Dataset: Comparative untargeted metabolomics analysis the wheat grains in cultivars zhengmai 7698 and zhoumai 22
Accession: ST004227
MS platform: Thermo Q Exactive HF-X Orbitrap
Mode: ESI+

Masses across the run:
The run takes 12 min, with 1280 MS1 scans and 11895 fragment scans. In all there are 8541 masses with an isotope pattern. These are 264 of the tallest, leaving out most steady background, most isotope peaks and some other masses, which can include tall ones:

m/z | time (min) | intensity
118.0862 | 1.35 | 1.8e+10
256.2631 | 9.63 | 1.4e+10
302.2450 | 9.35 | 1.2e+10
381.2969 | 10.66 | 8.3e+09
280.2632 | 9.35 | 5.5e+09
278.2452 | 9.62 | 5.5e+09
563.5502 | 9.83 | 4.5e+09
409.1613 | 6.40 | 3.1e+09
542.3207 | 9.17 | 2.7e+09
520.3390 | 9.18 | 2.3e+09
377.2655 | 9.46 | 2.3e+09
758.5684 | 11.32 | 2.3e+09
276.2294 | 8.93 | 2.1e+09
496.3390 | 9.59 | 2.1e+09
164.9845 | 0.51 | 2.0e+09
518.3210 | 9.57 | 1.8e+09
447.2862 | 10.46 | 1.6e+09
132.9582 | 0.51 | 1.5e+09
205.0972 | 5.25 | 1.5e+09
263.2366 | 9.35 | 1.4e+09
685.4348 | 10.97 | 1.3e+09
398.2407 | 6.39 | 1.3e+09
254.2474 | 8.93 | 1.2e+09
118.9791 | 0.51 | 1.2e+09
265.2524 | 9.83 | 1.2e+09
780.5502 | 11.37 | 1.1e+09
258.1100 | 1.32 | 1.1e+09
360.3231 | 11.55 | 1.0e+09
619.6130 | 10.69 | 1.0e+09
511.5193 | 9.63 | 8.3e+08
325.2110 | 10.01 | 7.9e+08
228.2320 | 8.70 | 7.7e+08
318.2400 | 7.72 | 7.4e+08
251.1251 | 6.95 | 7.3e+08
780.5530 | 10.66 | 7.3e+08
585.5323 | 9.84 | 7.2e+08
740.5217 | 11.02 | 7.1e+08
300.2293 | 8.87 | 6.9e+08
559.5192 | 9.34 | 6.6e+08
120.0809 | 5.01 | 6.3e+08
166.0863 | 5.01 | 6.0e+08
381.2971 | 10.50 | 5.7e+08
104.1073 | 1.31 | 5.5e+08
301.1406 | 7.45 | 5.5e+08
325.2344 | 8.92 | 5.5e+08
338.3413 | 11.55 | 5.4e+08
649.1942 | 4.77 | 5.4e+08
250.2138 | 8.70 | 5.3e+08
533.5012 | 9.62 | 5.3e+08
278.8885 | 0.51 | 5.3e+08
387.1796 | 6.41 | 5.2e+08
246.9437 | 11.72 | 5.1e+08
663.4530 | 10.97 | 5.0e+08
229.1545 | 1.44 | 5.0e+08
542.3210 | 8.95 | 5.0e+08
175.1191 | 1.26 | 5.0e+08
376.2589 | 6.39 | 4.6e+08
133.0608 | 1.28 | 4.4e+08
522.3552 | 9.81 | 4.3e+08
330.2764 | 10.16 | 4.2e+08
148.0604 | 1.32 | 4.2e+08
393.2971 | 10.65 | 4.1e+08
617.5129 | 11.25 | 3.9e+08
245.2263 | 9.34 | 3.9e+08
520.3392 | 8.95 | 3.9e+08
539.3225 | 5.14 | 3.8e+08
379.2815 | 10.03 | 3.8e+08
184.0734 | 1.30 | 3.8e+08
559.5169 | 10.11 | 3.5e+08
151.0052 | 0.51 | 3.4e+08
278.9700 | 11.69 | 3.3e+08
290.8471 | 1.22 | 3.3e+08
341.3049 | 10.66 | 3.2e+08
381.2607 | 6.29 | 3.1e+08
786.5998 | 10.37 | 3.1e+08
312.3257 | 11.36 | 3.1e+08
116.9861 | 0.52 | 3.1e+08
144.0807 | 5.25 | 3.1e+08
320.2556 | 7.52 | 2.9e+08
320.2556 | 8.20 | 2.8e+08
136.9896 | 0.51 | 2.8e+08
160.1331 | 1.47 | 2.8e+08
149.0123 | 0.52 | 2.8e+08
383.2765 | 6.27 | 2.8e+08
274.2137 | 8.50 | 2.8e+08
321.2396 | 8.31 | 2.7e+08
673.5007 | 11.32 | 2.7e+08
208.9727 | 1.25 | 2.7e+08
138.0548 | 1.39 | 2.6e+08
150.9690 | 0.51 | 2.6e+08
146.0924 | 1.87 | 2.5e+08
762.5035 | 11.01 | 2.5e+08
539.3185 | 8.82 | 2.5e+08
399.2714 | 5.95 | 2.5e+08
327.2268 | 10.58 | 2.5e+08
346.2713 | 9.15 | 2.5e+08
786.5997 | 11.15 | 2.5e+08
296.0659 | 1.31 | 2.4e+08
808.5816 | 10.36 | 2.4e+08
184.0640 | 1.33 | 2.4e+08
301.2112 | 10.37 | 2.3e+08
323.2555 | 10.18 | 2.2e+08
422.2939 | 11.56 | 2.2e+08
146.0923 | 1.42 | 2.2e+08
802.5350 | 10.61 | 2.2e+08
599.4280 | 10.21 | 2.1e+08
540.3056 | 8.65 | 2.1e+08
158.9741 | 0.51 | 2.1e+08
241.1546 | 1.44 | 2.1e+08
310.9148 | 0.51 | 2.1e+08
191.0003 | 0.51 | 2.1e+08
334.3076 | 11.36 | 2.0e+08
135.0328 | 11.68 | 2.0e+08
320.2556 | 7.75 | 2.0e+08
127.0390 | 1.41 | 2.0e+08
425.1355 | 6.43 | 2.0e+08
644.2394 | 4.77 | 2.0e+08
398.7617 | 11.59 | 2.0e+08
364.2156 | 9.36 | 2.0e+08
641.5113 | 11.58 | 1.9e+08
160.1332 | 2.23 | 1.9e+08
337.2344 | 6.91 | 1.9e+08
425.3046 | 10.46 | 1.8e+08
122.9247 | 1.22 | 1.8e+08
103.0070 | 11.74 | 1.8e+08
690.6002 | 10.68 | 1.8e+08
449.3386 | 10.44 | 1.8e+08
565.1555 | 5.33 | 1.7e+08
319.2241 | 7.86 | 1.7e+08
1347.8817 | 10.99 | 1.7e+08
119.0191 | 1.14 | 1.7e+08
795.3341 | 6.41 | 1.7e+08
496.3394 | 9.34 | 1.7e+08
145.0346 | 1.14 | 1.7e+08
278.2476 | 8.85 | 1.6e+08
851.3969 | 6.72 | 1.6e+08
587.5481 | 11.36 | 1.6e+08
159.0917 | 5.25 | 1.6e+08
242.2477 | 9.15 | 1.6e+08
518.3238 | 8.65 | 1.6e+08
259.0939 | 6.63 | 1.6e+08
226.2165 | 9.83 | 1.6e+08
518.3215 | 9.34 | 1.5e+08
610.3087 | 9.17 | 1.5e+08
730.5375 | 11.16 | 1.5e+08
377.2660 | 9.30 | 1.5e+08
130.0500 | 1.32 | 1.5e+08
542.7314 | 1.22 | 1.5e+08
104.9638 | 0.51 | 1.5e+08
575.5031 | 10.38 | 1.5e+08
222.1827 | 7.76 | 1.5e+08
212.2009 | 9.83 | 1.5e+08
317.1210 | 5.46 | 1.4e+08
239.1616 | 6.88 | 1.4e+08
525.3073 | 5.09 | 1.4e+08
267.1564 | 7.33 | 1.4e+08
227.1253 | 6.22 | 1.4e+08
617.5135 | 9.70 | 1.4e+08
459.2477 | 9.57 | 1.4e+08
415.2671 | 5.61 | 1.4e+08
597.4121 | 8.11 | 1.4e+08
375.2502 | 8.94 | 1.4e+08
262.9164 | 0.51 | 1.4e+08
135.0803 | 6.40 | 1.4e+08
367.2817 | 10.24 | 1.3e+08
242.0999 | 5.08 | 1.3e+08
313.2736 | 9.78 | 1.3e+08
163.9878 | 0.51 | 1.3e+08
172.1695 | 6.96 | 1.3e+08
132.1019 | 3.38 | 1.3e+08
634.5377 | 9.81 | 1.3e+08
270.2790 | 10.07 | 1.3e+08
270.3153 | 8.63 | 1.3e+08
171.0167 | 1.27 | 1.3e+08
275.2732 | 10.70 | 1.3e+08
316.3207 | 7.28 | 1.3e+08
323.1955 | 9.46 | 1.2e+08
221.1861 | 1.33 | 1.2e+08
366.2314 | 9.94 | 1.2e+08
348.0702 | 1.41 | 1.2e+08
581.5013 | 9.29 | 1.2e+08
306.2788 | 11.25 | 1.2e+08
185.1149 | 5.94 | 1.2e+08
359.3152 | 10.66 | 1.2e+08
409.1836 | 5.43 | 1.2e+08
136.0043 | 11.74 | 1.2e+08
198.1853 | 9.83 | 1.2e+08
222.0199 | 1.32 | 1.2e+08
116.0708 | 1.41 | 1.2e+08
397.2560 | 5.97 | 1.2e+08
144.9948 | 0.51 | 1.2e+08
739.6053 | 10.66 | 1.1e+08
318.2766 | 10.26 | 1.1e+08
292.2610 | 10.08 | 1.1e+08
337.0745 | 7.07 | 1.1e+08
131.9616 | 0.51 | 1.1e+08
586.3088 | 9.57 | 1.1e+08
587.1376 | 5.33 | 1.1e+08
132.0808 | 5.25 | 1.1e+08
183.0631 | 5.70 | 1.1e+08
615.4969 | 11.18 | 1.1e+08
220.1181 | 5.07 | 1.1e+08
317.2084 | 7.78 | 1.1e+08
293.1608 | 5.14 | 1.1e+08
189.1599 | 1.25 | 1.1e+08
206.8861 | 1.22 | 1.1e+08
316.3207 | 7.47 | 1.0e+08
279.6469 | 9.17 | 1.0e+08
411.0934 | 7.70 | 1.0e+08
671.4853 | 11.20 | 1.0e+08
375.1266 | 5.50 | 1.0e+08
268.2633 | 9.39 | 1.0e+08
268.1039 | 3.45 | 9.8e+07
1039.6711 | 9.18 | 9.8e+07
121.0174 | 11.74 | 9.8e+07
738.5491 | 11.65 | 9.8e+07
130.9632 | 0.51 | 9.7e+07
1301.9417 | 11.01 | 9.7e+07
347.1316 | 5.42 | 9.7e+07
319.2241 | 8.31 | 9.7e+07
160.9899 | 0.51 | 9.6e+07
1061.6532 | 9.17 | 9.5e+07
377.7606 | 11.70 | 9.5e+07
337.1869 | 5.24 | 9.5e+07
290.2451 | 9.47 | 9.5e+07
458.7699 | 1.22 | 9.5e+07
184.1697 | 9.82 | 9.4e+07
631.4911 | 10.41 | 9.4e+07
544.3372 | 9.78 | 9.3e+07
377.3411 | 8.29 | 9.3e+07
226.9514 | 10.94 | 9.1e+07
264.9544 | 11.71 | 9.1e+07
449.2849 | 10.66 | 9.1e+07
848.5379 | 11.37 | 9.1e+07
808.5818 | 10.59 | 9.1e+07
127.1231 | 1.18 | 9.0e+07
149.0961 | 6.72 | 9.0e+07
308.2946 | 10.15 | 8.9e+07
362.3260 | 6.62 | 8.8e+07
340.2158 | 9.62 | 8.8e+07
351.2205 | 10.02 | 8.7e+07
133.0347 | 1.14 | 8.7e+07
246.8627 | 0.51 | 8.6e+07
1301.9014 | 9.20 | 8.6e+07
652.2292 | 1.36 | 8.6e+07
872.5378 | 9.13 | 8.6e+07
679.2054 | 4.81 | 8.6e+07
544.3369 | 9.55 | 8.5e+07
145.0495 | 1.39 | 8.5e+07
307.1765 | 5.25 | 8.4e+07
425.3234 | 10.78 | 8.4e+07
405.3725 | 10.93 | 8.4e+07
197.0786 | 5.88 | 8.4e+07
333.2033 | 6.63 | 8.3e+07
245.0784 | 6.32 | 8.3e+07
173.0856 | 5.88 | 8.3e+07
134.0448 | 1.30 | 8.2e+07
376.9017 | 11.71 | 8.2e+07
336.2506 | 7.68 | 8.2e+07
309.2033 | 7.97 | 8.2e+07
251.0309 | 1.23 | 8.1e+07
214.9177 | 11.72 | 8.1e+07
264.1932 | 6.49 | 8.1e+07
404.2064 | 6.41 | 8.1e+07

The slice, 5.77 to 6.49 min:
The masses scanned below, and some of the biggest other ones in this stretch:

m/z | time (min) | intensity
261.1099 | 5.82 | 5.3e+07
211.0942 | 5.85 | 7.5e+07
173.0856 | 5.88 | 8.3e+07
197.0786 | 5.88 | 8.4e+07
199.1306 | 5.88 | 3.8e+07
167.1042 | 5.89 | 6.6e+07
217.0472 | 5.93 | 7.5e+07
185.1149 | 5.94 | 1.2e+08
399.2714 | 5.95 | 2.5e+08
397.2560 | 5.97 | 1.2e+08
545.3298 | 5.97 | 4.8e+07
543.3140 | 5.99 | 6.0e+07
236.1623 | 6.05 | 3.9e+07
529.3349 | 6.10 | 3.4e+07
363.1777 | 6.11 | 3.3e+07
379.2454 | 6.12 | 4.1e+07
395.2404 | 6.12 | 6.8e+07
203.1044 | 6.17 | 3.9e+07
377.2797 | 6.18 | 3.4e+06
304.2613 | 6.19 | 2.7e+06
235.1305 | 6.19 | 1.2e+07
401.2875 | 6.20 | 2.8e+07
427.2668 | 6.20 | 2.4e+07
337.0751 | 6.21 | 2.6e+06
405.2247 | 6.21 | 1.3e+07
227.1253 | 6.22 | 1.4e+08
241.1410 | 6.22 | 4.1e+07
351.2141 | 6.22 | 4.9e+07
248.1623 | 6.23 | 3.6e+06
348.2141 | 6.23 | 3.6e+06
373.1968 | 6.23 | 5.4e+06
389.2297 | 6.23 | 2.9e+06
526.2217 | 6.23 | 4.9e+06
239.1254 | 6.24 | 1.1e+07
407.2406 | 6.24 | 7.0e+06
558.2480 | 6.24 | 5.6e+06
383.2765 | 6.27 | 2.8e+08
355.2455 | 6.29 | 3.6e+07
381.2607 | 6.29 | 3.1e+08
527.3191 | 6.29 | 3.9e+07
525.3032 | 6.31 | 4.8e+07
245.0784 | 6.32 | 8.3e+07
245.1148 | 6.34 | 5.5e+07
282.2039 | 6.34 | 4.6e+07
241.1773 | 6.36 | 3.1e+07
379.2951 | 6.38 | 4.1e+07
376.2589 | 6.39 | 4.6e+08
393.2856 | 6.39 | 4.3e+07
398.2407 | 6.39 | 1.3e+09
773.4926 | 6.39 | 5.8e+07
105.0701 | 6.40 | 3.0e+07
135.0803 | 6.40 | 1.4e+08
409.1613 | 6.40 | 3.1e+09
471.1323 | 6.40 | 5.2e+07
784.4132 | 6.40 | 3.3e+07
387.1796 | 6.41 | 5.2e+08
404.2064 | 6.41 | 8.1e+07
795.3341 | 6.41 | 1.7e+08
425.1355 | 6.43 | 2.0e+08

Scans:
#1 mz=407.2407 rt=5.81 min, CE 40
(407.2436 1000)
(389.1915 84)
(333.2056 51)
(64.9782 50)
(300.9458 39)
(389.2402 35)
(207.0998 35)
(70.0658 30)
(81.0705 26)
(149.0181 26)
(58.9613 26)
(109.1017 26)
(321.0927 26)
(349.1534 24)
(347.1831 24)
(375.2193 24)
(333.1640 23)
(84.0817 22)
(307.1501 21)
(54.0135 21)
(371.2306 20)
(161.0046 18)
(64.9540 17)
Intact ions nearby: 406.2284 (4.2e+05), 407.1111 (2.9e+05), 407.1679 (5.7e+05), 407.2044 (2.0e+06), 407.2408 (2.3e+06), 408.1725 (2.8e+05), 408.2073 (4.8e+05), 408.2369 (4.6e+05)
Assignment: Low-mass fragments fit 109.1017 C8H13+, 84.0817 C5H10N+, 81.0705 C6H9+, 70.0658 C4H8N+. The spectrum may be mixed.

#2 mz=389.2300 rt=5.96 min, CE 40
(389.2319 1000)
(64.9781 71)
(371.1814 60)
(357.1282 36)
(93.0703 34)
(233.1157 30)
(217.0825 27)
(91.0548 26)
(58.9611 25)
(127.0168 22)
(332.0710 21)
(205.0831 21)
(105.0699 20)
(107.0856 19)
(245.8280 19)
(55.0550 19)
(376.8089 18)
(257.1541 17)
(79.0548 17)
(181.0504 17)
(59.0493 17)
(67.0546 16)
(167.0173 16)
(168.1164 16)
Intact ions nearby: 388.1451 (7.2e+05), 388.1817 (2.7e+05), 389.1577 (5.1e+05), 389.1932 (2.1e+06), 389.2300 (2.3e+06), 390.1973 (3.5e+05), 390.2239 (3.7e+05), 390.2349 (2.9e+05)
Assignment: Composition C21H34NaO5+; not identified further. This ion alone may not settle the call. The spectrum may be mixed.

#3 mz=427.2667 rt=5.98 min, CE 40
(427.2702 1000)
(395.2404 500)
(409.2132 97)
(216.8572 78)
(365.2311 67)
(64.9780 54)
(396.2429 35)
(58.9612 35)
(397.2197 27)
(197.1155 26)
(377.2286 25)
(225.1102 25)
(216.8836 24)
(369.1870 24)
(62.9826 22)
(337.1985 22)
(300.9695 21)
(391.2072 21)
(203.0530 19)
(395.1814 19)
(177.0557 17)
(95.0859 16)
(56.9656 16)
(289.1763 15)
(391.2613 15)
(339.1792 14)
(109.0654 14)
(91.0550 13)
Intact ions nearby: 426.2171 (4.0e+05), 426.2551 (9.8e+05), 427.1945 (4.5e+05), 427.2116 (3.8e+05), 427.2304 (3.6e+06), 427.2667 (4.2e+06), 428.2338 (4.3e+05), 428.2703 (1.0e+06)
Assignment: Best ion formula, uncertain: C21H40NaO7+. The spectrum may be mixed.
Peak assignments: 197.1155: C9H18NaO3+; 225.1102: C10H18NaO4+; 337.1985: C17H30NaO5+ loss of C4H10O2; 365.2311: C19H34NaO5+ loss of C2H6O2; 395.2404: C20H36NaO6+ loss of CH4O; 397.2197: C19H34NaO7+ loss of C2H6; 427.2702: precursor

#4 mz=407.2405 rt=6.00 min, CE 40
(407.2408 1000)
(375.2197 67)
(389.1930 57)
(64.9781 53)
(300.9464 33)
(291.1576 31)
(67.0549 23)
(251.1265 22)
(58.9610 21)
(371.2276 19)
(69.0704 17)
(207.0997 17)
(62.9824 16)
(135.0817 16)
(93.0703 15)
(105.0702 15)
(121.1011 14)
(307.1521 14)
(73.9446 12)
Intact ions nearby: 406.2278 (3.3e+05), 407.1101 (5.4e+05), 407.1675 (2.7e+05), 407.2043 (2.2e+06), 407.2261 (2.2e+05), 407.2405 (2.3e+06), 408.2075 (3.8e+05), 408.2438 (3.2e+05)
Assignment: Best ion formula, uncertain: C21H36NaO6+. This ion alone may not settle the call. The spectrum may be mixed.

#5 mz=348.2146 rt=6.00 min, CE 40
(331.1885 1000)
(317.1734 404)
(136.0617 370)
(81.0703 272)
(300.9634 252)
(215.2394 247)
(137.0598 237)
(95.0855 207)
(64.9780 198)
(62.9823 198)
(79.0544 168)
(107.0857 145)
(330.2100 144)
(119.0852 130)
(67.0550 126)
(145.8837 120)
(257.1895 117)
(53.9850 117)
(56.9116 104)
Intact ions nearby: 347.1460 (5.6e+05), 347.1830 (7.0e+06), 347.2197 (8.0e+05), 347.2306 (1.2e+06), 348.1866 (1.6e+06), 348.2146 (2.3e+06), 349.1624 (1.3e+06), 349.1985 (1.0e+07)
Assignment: Losses from the precursor: NH3 to 331.1885, CH5N to 317.1734. Low-mass fragments fit 119.0852 C9H11+, 107.0857 C8H11+, 95.0855 C7H11+, 81.0703 C6H9+, 79.0544 C6H7+, 67.0550 C5H7+.

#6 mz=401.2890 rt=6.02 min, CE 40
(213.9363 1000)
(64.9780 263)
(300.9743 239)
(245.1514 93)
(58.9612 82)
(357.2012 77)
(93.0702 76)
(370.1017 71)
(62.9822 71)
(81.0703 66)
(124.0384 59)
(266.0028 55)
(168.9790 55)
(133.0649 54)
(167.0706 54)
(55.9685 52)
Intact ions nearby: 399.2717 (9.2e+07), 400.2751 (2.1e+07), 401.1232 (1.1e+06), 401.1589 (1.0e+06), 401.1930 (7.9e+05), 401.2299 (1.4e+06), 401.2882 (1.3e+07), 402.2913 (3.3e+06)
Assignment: Low-mass fragments fit 93.0702 C7H9+, 81.0703 C6H9+.

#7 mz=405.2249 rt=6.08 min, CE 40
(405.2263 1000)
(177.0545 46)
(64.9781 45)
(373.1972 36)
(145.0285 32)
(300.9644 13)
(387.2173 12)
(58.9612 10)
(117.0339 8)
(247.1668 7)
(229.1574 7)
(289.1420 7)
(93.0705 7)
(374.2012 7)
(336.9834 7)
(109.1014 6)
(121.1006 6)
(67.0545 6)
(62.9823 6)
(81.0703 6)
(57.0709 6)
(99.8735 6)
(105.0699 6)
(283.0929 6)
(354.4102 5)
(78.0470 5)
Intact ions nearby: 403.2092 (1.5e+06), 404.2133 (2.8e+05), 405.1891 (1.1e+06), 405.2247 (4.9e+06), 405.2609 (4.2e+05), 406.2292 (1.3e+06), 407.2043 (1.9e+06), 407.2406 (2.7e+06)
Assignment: Likely formula C21H34O6 ([M+Na]+, ion C21H34NaO6+).
Peak assignments: 57.0709: C4H9+; 67.0545: C5H7+; 78.0470: C6H6+•; 81.0703: C6H9+; 93.0705: C7H9+; 105.0699: C8H9+; 109.1014: C8H13+; 117.0339: C8H5O+; 121.1006: C9H13+; 145.0285: C9H5O2+; 177.0545: C10H9O3+; 229.1574: C14H22NaO+ loss of C7H12O5; 247.1668: C14H24NaO2+ loss of C7H10O4; 289.1420: C15H22NaO4+ loss of C6H12O2; 405.2263: precursor

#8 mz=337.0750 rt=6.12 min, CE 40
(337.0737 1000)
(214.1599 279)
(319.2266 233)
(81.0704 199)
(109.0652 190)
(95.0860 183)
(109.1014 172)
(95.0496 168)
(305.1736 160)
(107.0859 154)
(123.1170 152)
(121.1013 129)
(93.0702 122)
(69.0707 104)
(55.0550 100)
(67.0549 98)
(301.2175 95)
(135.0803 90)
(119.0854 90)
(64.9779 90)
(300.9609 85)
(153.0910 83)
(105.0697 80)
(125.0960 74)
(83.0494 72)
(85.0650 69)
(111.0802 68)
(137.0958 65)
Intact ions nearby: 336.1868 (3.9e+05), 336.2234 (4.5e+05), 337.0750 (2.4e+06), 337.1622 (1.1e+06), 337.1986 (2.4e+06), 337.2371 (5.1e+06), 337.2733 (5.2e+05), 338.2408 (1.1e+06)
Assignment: Low-mass fragments fit 123.1170 C9H15+, 121.1013 C9H13+, 119.0854 C9H11+, 109.1014 C8H13+, 109.0652 C7H9O+, 107.0859 C8H11+, 105.0697 C8H9+, 95.0860 C7H11+, 95.0496 C6H7O+, 93.0702 C7H9+, 85.0650 C5H9O+, 83.0494 C5H7O+, 81.0704 C6H9+, 69.0707 C5H9+, 67.0549 C5H7+, 55.0550 C4H7+. The spectrum may be mixed.

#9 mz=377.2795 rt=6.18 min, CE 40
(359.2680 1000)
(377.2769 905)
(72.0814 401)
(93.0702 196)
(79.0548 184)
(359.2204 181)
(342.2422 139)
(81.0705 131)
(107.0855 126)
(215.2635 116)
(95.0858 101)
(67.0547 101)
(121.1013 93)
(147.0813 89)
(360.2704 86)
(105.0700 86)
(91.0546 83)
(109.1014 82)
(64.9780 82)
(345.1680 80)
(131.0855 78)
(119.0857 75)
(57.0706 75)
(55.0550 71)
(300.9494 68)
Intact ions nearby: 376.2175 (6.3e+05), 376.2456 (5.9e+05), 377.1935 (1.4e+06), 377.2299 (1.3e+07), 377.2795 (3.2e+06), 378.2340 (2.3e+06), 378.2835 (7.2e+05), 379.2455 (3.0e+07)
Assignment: Best ion formula, uncertain: C22H37N2O3+. The spectrum may be mixed.
Possible structures for C22H36N2O3 [M+H]+ (probability): CC(=NO)C1CCC2C3CCC4CC(=NO)CCC4(C)C3C(C)(O)CC12C 34%; none of these 66%
Peak assignments: 55.0550: C4H7+; 57.0706: C4H9+; 67.0547: C5H7+; 72.0814: C4H10N+; 79.0548: C6H7+; 81.0705: C6H9+; 91.0546: C7H7+; 93.0702: C7H9+; 95.0858: C7H11+; 105.0700: C8H9+; 107.0855: C8H11+; 109.1014: C8H13+; 119.0857: C9H11+; 121.1013: C9H13+; 131.0855: C10H11+; 147.0813: C10H11O+; 342.2422: C22H32NO2+ loss of H2O + NH3; 377.2769: precursor

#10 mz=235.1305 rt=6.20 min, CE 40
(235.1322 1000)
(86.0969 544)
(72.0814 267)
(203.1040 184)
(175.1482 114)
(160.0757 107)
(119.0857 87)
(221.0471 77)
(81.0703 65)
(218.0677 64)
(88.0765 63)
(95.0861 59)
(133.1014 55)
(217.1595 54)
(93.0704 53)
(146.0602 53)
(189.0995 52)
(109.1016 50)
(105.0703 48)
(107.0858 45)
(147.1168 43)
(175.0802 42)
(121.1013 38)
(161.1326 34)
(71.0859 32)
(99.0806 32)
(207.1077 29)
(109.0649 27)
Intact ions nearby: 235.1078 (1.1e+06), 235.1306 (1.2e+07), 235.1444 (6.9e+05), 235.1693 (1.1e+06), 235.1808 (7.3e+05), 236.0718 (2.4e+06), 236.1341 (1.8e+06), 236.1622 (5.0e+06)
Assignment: Losses from the precursor: CH4O to 203.1040. Low-mass fragments fit 121.1013 C9H13+, 109.1016 C8H13+, 107.0858 C8H11+, 99.0806 C6H11O+, 95.0861 C7H11+, 93.0704 C7H9+, 88.0765 C4H10NO+, 86.0969 C5H12N+, 81.0703 C6H9+, 72.0814 C4H10N+, 71.0859 C5H11+.

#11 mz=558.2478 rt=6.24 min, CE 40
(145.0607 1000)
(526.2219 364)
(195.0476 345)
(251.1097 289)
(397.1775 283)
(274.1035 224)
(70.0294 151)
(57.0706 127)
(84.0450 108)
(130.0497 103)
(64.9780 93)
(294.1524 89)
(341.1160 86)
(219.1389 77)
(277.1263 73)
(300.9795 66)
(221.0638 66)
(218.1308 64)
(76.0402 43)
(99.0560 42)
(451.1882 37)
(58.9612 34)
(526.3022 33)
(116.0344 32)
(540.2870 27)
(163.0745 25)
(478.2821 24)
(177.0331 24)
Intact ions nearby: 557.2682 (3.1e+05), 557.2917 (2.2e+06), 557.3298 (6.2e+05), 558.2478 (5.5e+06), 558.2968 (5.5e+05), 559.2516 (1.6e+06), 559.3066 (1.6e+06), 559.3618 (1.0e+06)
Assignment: Losses from the precursor: CH4O to 526.2219. Low-mass fragments fit 145.0607 C5H9N2O3+, 130.0497 C5H8NO3+, 84.0450 C4H6NO+, 70.0294 C3H4NO+, 57.0706 C4H9+.

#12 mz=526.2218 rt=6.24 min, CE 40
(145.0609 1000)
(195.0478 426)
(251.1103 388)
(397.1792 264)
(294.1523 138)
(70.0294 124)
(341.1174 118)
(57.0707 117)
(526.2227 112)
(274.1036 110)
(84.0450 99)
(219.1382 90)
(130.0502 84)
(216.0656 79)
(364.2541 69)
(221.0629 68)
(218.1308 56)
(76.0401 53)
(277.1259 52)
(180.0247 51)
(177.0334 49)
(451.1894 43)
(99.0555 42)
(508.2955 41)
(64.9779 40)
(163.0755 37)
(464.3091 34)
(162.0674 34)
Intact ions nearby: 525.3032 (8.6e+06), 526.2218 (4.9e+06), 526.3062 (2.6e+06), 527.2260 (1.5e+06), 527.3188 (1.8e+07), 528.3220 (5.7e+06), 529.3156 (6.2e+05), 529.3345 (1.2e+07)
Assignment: Formula candidates: C24H36N3O8S+, score 0.28. Losses from the precursor: C5H7NO3 to 397.1792. Low-mass fragments fit 145.0609 C5H9N2O3+, 130.0502 C5H8NO3+, 84.0450 C4H6NO+, 76.0401 C2H6NO2+, 70.0294 C3H4NO+, 57.0707 C4H9+.

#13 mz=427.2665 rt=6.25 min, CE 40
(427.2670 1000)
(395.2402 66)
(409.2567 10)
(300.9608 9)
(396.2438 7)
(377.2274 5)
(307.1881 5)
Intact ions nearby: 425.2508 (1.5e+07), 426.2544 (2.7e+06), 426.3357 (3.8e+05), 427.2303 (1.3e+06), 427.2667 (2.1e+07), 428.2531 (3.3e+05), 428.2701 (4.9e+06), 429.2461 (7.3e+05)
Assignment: Best ion formula, uncertain: C21H40NaO7+.
Peak assignments: 307.1881: C16H28NaO4+ loss of C5H12O3; 395.2402: C20H36NaO6+ loss of CH4O; 409.2567: C21H38NaO6+ loss of H2O; 427.2670: precursor

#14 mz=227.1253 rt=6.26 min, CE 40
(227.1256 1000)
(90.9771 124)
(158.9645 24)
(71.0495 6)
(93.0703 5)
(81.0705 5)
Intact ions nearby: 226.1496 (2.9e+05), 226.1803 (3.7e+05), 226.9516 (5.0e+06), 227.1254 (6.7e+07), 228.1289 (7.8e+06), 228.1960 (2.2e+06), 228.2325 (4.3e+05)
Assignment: Best ion formula, uncertain: C10H20NaO4+. This ion alone may not settle the call.

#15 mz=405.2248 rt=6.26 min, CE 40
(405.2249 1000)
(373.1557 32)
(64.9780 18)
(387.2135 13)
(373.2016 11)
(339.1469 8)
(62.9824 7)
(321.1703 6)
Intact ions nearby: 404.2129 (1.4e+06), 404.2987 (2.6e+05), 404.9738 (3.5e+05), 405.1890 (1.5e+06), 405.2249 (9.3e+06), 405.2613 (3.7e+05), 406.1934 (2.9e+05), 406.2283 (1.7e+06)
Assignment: Likely formula C21H34O6 ([M+Na]+, ion C21H34NaO6+).

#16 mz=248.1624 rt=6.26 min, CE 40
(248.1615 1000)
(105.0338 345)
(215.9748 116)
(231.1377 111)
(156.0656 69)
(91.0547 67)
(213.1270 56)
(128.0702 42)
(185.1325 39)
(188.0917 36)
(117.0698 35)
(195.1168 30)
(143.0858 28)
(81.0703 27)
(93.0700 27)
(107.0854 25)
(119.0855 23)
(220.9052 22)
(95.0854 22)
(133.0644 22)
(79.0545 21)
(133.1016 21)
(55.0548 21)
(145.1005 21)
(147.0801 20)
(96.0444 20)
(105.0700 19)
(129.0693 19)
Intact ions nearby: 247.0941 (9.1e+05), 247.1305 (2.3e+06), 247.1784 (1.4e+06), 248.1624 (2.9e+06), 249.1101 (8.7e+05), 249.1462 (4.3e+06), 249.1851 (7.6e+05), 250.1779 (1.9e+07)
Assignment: Best ion formula, uncertain: C13H23NNaO2+. This ion alone may not settle the call.
Peak assignments: 55.0548: C4H7+ loss of C9H16NNaO2; 79.0545: C6H7+ loss of C7H16NNaO2; 81.0703: C6H9+ loss of C7H14NNaO2; 91.0547: C7H7+; 93.0700: C7H9+ loss of C6H14NNaO2; 95.0854: C7H11+ loss of C6H12NNaO2; 96.0444: C5H6NO+ loss of C8H17NaO; 105.0338: C7H5O+; 105.0700: C8H9+; 107.0854: C8H11+ loss of C5H12NNaO2; 117.0698: C9H9+; 119.0855: C9H11+; 128.0702: C6H10NO2+ loss of C7H13Na; 129.0693: C10H9+; 133.0644: C9H9O+; 133.1016: C10H13+; 143.0858: C11H11+; 147.0801: C10H11O+; 248.1615: precursor

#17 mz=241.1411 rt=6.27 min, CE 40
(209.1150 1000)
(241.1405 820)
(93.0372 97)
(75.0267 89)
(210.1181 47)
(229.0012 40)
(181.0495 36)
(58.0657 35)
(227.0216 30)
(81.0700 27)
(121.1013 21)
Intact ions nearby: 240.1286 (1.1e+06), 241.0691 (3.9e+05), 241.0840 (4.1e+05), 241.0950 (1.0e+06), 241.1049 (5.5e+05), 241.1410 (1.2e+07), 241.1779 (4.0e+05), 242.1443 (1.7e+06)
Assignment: Likely formula C11H22O4 ([M+Na]+, ion C11H22NaO4+).
Peak assignments: 209.1150: C10H18NaO3+ loss of CH4O; 241.1405: precursor

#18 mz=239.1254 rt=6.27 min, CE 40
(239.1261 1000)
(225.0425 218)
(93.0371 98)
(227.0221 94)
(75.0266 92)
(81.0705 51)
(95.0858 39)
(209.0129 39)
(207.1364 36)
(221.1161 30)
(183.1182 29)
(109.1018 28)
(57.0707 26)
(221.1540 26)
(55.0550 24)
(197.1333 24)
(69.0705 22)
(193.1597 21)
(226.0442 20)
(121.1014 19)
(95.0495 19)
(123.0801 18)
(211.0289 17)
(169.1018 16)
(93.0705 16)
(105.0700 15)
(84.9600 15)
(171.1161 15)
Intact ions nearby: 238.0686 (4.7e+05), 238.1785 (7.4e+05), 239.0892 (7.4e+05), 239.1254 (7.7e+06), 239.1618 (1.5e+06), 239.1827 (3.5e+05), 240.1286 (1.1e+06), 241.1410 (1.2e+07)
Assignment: Likely formula C11H20O4 ([M+Na]+, ion C11H20NaO4+).

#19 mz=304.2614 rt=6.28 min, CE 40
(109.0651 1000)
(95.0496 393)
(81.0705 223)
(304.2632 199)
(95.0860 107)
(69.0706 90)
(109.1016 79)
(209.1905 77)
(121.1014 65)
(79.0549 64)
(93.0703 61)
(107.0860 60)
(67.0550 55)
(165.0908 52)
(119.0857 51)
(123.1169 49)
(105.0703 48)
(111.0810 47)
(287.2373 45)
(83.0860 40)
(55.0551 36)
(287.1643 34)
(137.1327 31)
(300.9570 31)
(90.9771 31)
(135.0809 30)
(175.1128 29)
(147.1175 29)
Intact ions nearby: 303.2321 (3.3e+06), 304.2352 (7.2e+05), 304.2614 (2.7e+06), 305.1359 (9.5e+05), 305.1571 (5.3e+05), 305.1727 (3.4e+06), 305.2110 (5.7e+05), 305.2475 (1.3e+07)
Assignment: Best ion formula, uncertain: C20H34NO+.
Peak assignments: 67.0550: C5H7+; 69.0706: C5H9+; 79.0549: C6H7+; 81.0705: C6H9+; 83.0860: C6H11+; 93.0703: C7H9+; 95.0496: C6H7O+; 95.0860: C7H11+; 105.0703: C8H9+ loss of C12H25NO; 107.0860: C8H11+ loss of C12H23NO; 109.0651: C7H9O+ loss of C13H25N; 109.1016: C8H13+ loss of C12H21NO; 111.0810: C7H11O+ loss of C13H23N; 119.0857: C9H11+ loss of C11H23NO; 121.1014: C9H13+ loss of C11H21NO; 123.1169: C9H15+ loss of C11H19NO; 209.1905: C14H25O+ loss of C6H9N; 287.2373: C20H31O+ loss of NH3; 304.2632: precursor

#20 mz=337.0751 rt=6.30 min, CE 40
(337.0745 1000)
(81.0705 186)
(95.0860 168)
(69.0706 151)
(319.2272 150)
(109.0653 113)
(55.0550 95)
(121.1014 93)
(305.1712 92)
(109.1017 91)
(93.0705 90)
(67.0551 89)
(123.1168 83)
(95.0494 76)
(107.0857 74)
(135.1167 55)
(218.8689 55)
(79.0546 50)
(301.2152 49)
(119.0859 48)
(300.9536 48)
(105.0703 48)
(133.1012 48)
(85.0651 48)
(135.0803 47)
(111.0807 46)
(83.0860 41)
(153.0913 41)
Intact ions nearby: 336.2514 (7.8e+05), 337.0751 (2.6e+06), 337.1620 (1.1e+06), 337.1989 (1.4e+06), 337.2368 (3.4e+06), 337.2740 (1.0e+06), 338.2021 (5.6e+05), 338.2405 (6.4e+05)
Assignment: Formula candidates: C18H19Cl2O2+, score 0.27; C12H17O11+, score 0.12. Low-mass fragments fit 135.1167 C10H15+, 133.1012 C10H13+, 123.1168 C9H15+, 121.1014 C9H13+, 119.0859 C9H11+, 111.0807 C7H11O+, 109.1017 C8H13+, 109.0653 C7H9O+, 107.0857 C8H11+, 105.0703 C8H9+, 95.0860 C7H11+, 95.0494 C6H7O+, 93.0705 C7H9+, 85.0651 C5H9O+, 83.0860 C6H11+, 81.0705 C6H9+, 79.0546 C6H7+, 69.0706 C5H9+, 67.0551 C5H7+, 55.0550 C4H7+. The spectrum may be mixed.

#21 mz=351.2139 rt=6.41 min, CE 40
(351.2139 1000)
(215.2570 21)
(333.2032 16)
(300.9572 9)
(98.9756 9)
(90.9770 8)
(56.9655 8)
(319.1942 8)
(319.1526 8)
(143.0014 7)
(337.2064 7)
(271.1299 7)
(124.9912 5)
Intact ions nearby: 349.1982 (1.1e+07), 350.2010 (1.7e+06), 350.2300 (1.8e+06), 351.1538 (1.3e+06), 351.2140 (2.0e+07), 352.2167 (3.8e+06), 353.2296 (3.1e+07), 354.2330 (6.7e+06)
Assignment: Best ion formula, uncertain: C18H32NaO5+. A better scan would help confirm this.

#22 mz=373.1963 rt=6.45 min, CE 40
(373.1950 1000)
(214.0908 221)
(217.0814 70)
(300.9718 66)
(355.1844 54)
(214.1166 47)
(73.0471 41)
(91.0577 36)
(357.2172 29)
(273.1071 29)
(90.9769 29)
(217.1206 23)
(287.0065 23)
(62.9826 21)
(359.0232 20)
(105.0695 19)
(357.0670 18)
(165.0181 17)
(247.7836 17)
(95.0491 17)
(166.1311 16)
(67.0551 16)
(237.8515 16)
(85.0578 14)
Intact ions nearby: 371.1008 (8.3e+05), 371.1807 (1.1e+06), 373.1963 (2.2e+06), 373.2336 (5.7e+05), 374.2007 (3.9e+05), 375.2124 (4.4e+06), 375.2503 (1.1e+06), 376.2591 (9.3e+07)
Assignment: Low-mass fragments fit 105.0695 C8H9+, 67.0551 C5H7+.

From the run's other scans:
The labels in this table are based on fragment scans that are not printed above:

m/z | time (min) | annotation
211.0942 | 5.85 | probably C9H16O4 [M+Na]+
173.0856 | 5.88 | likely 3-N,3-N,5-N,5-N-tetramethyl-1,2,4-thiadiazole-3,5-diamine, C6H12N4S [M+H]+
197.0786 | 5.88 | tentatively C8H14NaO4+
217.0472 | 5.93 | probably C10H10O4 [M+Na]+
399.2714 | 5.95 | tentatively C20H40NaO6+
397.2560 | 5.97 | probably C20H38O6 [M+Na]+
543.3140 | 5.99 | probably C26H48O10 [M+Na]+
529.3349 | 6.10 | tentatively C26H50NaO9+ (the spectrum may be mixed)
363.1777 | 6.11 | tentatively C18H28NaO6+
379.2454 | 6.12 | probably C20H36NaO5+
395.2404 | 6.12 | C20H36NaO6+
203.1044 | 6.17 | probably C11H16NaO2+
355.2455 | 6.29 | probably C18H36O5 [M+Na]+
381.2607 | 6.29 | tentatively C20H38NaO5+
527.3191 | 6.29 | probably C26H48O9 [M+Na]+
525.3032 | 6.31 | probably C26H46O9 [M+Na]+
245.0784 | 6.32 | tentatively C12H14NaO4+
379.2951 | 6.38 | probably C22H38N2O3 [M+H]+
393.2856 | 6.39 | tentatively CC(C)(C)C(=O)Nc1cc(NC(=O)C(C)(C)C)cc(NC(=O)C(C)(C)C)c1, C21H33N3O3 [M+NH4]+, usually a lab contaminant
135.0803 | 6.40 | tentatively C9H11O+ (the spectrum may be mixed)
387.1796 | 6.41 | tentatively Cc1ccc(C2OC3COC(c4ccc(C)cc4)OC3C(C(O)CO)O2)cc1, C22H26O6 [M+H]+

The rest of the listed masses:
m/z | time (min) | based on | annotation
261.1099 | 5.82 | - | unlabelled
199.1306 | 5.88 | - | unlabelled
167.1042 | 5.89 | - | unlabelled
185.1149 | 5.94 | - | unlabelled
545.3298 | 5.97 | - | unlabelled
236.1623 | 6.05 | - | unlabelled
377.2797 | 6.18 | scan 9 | tentatively C22H37N2O3+ (the spectrum may be mixed)
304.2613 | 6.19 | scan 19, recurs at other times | tentatively C20H34NO+ (perhaps background, or a peak's tail)
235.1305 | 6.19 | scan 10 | unlabelled
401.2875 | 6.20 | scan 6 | unlabelled
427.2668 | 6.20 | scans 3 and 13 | tentatively C21H40NaO7+ (the spectrum may be mixed)
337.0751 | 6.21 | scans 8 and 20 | unlabelled
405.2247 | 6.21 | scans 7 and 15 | probably C21H34O6 [M+Na]+
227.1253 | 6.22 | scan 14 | tentatively C10H20NaO4+
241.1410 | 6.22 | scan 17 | probably C11H22O4 [M+Na]+
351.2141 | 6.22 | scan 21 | tentatively C18H32NaO5+
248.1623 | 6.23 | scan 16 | tentatively C13H23NNaO2+
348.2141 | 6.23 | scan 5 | unlabelled
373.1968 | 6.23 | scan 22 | unlabelled
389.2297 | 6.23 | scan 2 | probably C21H34NaO5+ (the spectrum may be mixed)
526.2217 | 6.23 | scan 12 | unlabelled
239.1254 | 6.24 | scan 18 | probably C11H20O4 [M+Na]+
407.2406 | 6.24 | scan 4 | tentatively C21H36NaO6+ (the spectrum may be mixed)
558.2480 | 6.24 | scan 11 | unlabelled
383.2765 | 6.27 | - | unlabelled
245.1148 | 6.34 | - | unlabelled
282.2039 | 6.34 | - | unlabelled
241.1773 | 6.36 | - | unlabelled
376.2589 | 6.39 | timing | probably [M+H]+ of the molecule that gives 393.2856 (C21H33N3O3), usually a lab contaminant
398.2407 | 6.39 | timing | probably [M+Na]+ of the molecule that gives 393.2856 (C21H33N3O3), usually a lab contaminant
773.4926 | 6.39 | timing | probably [2M+Na]+ of the molecule that gives 393.2856 (C21H33N3O3), usually a lab contaminant
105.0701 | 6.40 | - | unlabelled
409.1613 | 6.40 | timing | probably [M+Na]+ of the molecule that gives 387.1796 (C22H26O6)
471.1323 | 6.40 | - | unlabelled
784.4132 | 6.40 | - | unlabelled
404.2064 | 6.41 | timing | probably [M+NH4]+ of the molecule that gives 387.1796 (C22H26O6)
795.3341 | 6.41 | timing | probably [2M+Na]+ of the molecule that gives 387.1796 (C22H26O6)
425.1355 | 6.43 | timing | probably [M+K]+ of the molecule that gives 387.1796 (C22H26O6)

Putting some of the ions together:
- At 6.39 min, 4 masses probably come from one molecule, tentatively CC(C)(C)C(=O)Nc1cc(NC(=O)C(C)(C)C)cc(NC(=O)C(C)(C)C)c1 (C21H33N3O3), usually a lab contaminant: 393.2856 [M+NH4]+, 376.2589 [M+H]+, 398.2407 [M+Na]+ and 773.4926 [2M+Na]+.
- At 6.41 min, 5 masses probably come from one molecule, tentatively Cc1ccc(C2OC3COC(c4ccc(C)cc4)OC3C(C(O)CO)O2)cc1 (C22H26O6): 387.1796 [M+H]+, 409.1613 [M+Na]+, 404.2064 [M+NH4]+, 425.1355 [M+K]+ and 795.3341 [2M+Na]+.